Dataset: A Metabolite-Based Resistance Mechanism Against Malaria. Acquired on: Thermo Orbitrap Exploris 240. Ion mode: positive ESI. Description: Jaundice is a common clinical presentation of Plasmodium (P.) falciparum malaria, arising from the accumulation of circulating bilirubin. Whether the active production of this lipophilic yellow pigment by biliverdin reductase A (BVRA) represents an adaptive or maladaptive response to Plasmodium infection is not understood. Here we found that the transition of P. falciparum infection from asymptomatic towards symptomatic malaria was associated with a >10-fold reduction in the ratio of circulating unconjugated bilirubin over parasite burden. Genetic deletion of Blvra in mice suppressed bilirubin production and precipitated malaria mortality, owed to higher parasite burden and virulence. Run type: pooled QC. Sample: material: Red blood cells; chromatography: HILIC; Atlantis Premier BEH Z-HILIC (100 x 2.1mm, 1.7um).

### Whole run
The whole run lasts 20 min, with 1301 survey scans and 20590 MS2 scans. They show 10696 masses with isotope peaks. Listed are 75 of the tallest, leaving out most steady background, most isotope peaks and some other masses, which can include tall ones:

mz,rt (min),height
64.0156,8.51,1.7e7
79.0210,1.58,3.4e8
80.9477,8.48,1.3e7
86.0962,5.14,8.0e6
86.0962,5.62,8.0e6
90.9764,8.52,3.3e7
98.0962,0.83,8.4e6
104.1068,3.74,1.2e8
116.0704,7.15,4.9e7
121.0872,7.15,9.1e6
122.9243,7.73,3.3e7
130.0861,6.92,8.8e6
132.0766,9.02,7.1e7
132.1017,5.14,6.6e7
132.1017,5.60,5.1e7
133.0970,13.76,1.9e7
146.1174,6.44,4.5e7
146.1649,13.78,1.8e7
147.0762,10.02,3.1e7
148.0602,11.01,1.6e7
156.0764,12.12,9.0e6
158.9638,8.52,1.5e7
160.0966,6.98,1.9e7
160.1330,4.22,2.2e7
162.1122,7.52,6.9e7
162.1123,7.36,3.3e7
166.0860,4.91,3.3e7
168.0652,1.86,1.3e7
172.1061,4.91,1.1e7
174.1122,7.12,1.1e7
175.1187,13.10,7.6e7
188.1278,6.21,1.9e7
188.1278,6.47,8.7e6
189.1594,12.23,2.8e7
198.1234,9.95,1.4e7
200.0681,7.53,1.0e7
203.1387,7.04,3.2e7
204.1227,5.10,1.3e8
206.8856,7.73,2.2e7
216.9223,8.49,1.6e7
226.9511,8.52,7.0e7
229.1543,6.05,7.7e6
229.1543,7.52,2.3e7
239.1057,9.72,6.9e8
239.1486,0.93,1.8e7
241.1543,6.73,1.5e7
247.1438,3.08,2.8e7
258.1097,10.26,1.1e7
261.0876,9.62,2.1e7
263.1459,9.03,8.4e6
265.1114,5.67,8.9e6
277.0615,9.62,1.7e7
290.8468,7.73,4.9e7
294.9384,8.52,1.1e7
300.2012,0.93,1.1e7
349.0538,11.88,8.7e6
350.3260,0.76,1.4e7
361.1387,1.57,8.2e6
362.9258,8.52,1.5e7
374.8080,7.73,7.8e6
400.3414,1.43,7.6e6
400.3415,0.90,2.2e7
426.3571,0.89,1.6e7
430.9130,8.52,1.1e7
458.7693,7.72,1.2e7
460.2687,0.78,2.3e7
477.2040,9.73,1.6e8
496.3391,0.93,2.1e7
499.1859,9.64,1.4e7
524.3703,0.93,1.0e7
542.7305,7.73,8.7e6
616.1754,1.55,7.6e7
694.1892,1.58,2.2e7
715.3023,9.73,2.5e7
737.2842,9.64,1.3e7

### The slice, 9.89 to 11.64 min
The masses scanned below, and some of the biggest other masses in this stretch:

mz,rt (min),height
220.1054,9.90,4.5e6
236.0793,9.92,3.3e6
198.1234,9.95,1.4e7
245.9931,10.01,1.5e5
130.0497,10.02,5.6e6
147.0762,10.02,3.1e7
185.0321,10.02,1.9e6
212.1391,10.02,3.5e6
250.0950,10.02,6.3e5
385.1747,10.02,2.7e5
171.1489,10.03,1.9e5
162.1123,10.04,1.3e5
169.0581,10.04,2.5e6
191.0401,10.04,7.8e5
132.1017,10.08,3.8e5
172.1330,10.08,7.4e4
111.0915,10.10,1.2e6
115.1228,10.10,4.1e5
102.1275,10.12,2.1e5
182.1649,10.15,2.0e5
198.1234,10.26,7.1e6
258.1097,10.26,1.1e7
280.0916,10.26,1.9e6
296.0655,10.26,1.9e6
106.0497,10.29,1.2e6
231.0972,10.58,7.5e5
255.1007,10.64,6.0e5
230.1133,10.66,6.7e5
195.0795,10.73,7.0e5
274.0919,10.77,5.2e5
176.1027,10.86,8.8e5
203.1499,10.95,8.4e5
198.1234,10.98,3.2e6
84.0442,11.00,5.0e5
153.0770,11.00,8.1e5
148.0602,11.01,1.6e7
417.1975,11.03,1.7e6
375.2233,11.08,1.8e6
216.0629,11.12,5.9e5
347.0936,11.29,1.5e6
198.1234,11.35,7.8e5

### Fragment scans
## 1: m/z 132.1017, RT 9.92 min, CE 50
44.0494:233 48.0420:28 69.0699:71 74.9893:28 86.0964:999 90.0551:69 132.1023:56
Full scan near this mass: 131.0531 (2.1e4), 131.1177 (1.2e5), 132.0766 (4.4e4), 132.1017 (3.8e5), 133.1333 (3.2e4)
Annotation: [M+H]+ of C6H13NO2; probably Leucine, CC(C)CC(N)C(=O)O or a near isomer. Class: Carboxylic acids and derivatives.
Peak formulas, by exact mass:
  m/z 132.1023 C6H14NO2+ (precursor)
  m/z 90.0551 C3H8NO2+ loss of C3H6
  m/z 86.0964 C5H12N+ loss of CH2O2
  m/z 69.0699 C5H9+ loss of CH5NO2
  m/z 44.0494 C2H6N+ loss of C4H8O2

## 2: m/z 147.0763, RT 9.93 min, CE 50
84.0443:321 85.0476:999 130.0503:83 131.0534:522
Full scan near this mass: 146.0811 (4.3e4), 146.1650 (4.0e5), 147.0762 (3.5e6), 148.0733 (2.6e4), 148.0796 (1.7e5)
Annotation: Ion formula C5H11N2O3+; adduct and structure open. Much of the strong signal is not assigned to this ion.

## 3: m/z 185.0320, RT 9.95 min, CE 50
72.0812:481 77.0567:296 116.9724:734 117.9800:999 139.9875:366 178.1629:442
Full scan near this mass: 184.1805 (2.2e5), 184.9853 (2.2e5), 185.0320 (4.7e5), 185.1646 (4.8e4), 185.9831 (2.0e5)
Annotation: Comes out with scan 2, and the two masses fit one molecule, C5H10N2O3, as [M+H]+ there and [M+K]+ here. So this ion is probably C5H10KN2O3+.

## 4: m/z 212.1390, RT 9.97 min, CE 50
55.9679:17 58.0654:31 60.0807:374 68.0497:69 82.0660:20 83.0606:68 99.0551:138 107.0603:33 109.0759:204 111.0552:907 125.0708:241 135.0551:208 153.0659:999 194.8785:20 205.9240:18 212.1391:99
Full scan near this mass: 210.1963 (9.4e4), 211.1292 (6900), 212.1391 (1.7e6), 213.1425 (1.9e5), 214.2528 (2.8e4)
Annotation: Ion formula C10H18N3O2+; adduct and structure open.
Peak formulas, by exact mass:
  m/z 212.1391 C10H18N3O2+ (precursor)
  m/z 153.0659 C7H9N2O2+ loss of C3H9N
  m/z 135.0551 C7H7N2O+
  m/z 125.0708 C6H9N2O+ loss of C4H9NO
  m/z 111.0552 C5H7N2O+ loss of C5H11NO
  m/z 109.0759 C6H9N2+ loss of C4H9NO2
  m/z 99.0551 C4H7N2O+ loss of C6H11NO
  m/z 83.0606 C4H7N2+ loss of C6H11NO2
  m/z 68.0497 C4H6N+ loss of C6H12N2O2
  m/z 60.0807 C3H10N+ loss of C7H8N2O2

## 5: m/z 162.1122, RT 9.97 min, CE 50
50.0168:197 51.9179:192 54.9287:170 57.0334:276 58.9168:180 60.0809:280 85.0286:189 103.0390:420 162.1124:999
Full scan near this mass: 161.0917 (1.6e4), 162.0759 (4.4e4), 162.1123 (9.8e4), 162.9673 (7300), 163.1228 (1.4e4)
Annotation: Ion formula C7H16NO3+; adduct and structure open.
Peak formulas, by exact mass:
  m/z 162.1124 C7H16NO3+ (precursor)
  m/z 103.0390 C4H7O3+ loss of C3H9N
  m/z 85.0286 C4H5O2+
  m/z 60.0809 C3H10N+ loss of C4H6O3
  m/z 57.0334 C3H5O+ loss of C4H11NO2

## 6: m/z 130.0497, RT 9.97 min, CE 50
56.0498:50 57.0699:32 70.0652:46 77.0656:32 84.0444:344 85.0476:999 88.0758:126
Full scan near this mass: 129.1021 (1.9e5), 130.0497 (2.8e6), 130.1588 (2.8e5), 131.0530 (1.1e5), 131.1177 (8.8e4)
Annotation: Comes out with scan 2, and the two masses fit one molecule, C5H10N2O3, as [M+H]+ there and [M+H-NH3]+ here. So this ion is probably C5H8NO3+.

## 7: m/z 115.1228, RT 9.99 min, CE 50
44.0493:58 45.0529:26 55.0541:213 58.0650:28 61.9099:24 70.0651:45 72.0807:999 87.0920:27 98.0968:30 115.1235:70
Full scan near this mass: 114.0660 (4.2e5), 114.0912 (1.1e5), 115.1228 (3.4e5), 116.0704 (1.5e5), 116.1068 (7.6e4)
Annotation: Likely formula C6H14N2 ([M+H]+, ion C6H15N2+).
Candidates for C6H14N2 [M+H]+, with the chance of each:
  0.05 2,4,5-trimethylimidazolidine, CC1NC(C)C(C)N1
  0.04 2-methyl-1,3-diazepane, CC1NCCCCN1
  0.04 N'-ethenylbutane-1,4-diamine, C=CNCCCCN
  0.03 2-(aziridin-1-yl)-2-methylpropan-1-amine, CC(C)(CN)N1CC1
  0.84 other
Peak formulas, by exact mass:
  m/z 115.1235 C6H15N2+ (precursor)
  m/z 72.0807 C4H10N+ loss of C2H5N
  m/z 70.0651 C4H8N+ loss of C2H7N
  m/z 55.0541 C4H7+ loss of C2H8N2
  m/z 44.0493 C2H6N+ loss of C4H9N

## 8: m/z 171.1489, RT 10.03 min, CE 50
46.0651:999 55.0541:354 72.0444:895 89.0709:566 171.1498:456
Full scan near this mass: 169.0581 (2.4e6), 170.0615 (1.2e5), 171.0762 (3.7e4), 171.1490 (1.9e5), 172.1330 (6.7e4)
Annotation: Likely formula C9H18N2O ([M+H]+, ion C9H19N2O+). Class: Organic carbonic acids and derivatives.
Candidates for C9H18N2O [M+H]+, with the chance of each:
  0.31 3-Cyclohexyl-1,1-dimethylurea, CN(C)C(=O)NC1CCCCC1
  0.69 other
Peak formulas, by exact mass:
  m/z 171.1498 C9H19N2O+ (precursor)
  m/z 89.0709 C3H9N2O+ loss of C6H10
  m/z 72.0444 C3H6NO+ loss of C6H13N
  m/z 55.0541 C4H7+ loss of C5H12N2O
  m/z 46.0651 C2H8N+ loss of C7H11NO

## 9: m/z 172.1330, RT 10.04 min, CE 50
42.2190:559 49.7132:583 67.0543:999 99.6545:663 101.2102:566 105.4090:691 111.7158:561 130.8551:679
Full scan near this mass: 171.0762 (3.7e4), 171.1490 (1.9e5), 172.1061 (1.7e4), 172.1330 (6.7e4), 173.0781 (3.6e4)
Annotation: Ion formula C9H18NO2+; adduct and structure open. A better scan would help confirm this. Much of the strong signal is not assigned to this ion.

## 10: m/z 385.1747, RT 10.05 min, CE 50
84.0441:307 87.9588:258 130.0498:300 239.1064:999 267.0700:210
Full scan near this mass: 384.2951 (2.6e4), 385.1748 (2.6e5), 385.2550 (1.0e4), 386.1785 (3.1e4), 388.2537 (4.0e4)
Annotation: By mass alone: 130.0498 C5H8NO3+, 84.0441 C4H6NO+. Candidate ion formulas, none certain: C21H25N2O5+ 0.14.

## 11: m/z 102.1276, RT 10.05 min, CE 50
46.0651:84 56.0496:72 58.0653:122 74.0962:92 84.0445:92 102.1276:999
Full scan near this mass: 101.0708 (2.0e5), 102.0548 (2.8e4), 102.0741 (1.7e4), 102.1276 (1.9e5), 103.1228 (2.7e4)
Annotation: Likely formula C6H15N ([M+H]+, ion C6H16N+).
Candidates for C6H15N [M+H]+, with the chance of each:
  0.38 Triethylamine, CCN(CC)CC
  0.23 hexylamine, CCCCCCN
  0.09 methanidyl(pentan-2-yl)azanium, [CH2-][NH2+]C(C)CCC
  0.30 other
Peak formulas, by exact mass:
  m/z 102.1276 C6H16N+ (precursor)
  m/z 74.0962 C4H12N+ loss of C2H4
  m/z 58.0653 C3H8N+ loss of C3H8
  m/z 46.0651 C2H8N+ loss of C4H8

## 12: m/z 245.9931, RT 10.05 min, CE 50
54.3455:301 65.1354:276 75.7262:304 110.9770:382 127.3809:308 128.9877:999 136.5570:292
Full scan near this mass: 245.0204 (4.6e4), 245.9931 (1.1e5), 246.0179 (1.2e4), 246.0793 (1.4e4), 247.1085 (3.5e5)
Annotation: Likely inorganic or metal-containing ion. A better scan would help confirm this.

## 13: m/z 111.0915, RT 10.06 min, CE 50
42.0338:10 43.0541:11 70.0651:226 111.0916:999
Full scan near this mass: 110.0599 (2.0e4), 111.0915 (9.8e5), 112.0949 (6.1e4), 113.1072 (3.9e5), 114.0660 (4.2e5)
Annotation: Ion formula C6H11N2+; adduct and structure open.
Peak formulas, by exact mass:
  m/z 111.0916 C6H11N2+ (precursor)
  m/z 70.0651 C4H8N+ loss of C2H3N
  m/z 43.0541 C3H7+ loss of C3H4N2
  m/z 42.0338 C2H4N+ loss of C4H7N

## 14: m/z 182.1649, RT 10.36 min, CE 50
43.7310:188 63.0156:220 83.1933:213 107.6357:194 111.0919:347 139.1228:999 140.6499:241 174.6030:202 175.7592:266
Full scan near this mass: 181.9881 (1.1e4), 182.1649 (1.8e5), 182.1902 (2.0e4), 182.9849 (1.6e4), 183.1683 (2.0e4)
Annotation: Likely formula C10H19N3 ([M+H]+, ion C10H20N3+). Much of the strong signal is not assigned to this ion.

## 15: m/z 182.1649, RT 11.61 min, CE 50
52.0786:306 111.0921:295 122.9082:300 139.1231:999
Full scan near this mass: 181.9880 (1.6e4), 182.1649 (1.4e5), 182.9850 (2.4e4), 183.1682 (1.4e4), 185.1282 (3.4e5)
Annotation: Likely formula C10H19N3 ([M+H]+, ion C10H20N3+).
Peak formulas, by exact mass:
  m/z 139.1231 C8H15N2+ loss of C2H5N
  m/z 111.0921 C6H11N2+ loss of C4H9N

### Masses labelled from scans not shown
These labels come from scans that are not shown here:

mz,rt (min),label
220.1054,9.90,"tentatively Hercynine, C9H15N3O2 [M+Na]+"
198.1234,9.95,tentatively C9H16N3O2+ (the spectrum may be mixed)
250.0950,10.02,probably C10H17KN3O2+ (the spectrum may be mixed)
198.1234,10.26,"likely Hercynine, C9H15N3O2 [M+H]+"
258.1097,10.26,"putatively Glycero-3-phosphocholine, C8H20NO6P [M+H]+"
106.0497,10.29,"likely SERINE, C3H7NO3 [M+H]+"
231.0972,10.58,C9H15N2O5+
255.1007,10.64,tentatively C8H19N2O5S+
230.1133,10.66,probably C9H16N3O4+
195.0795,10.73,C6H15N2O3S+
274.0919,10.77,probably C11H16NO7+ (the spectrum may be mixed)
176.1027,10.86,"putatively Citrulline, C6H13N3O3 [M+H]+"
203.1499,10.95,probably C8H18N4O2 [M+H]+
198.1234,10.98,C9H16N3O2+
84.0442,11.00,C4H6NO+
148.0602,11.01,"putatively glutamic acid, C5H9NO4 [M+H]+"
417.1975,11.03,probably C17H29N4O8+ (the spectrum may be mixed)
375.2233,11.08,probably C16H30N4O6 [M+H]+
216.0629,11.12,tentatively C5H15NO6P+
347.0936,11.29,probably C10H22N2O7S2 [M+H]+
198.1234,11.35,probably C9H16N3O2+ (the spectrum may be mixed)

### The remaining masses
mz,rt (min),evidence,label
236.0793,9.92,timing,probably [M+K]+ of the molecule that gives 220.1054 (tentatively Hercynine)
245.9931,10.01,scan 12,probably an inorganic or metal-containing ion
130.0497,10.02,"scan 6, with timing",probably [M+H-NH3]+ of the molecule that gives 147.0762 (C5H10N2O3)
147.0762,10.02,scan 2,"probably C5H11N2O3+ (the spectrum may be mixed), which with 169.0581, 185.0321, 191.0401 and 130.0497 fits [M+H]+ of C5H10N2O3"
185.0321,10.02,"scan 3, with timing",probably [M+K]+ of the molecule that gives 147.0762 (C5H10N2O3)
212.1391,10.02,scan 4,C10H18N3O2+
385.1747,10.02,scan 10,unknown
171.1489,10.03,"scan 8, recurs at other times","probably C9H18N2O [M+H]+ (perhaps background, or a peak's tail)"
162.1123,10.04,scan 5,C7H16NO3+
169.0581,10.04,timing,probably [M+Na]+ of the molecule that gives 147.0762 (C5H10N2O3)
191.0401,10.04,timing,probably [M+2Na-H]+ of the molecule that gives 147.0762 (C5H10N2O3)
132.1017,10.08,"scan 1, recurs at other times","likely Leucine or an isomer, C6H13NO2 [M+H]+ (perhaps background, or a peak's tail)"
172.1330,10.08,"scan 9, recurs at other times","probably C9H18NO2+ (the spectrum may be mixed) (perhaps background, or a peak's tail)"
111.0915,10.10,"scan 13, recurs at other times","C6H11N2+ (perhaps background, or a peak's tail)"
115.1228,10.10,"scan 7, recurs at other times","probably C6H14N2 [M+H]+ (perhaps background, or a peak's tail)"
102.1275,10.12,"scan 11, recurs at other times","probably C6H15N [M+H]+ (perhaps background, or a peak's tail)"
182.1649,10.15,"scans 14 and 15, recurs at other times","probably C10H19N3 [M+H]+ (the spectrum may be mixed) (perhaps background, or a peak's tail)"
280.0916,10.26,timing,probably [M+Na]+ of the molecule that gives 258.1097 (putatively Glycero-3-phosphocholine)
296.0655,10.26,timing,probably [M+K]+ of the molecule that gives 258.1097 (putatively Glycero-3-phosphocholine)
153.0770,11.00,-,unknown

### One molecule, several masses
- At 9.90 min, 2 masses probably come from one molecule, tentatively Hercynine (C9H15N3O2): 220.1054 [M+Na]+ and 236.0793 [M+K]+.
- At 10.02 min, 5 masses probably come from one molecule, C5H10N2O3: 147.0762 [M+H]+, 169.0581 [M+Na]+, 185.0321 [M+K]+, 191.0401 [M+2Na-H]+ and 130.0497 [M+H-NH3]+.
- At 10.26 min, 3 masses probably come from one molecule, putatively Glycero-3-phosphocholine (C8H20NO6P): 258.1097 [M+H]+, 280.0916 [M+Na]+ and 296.0655 [M+K]+.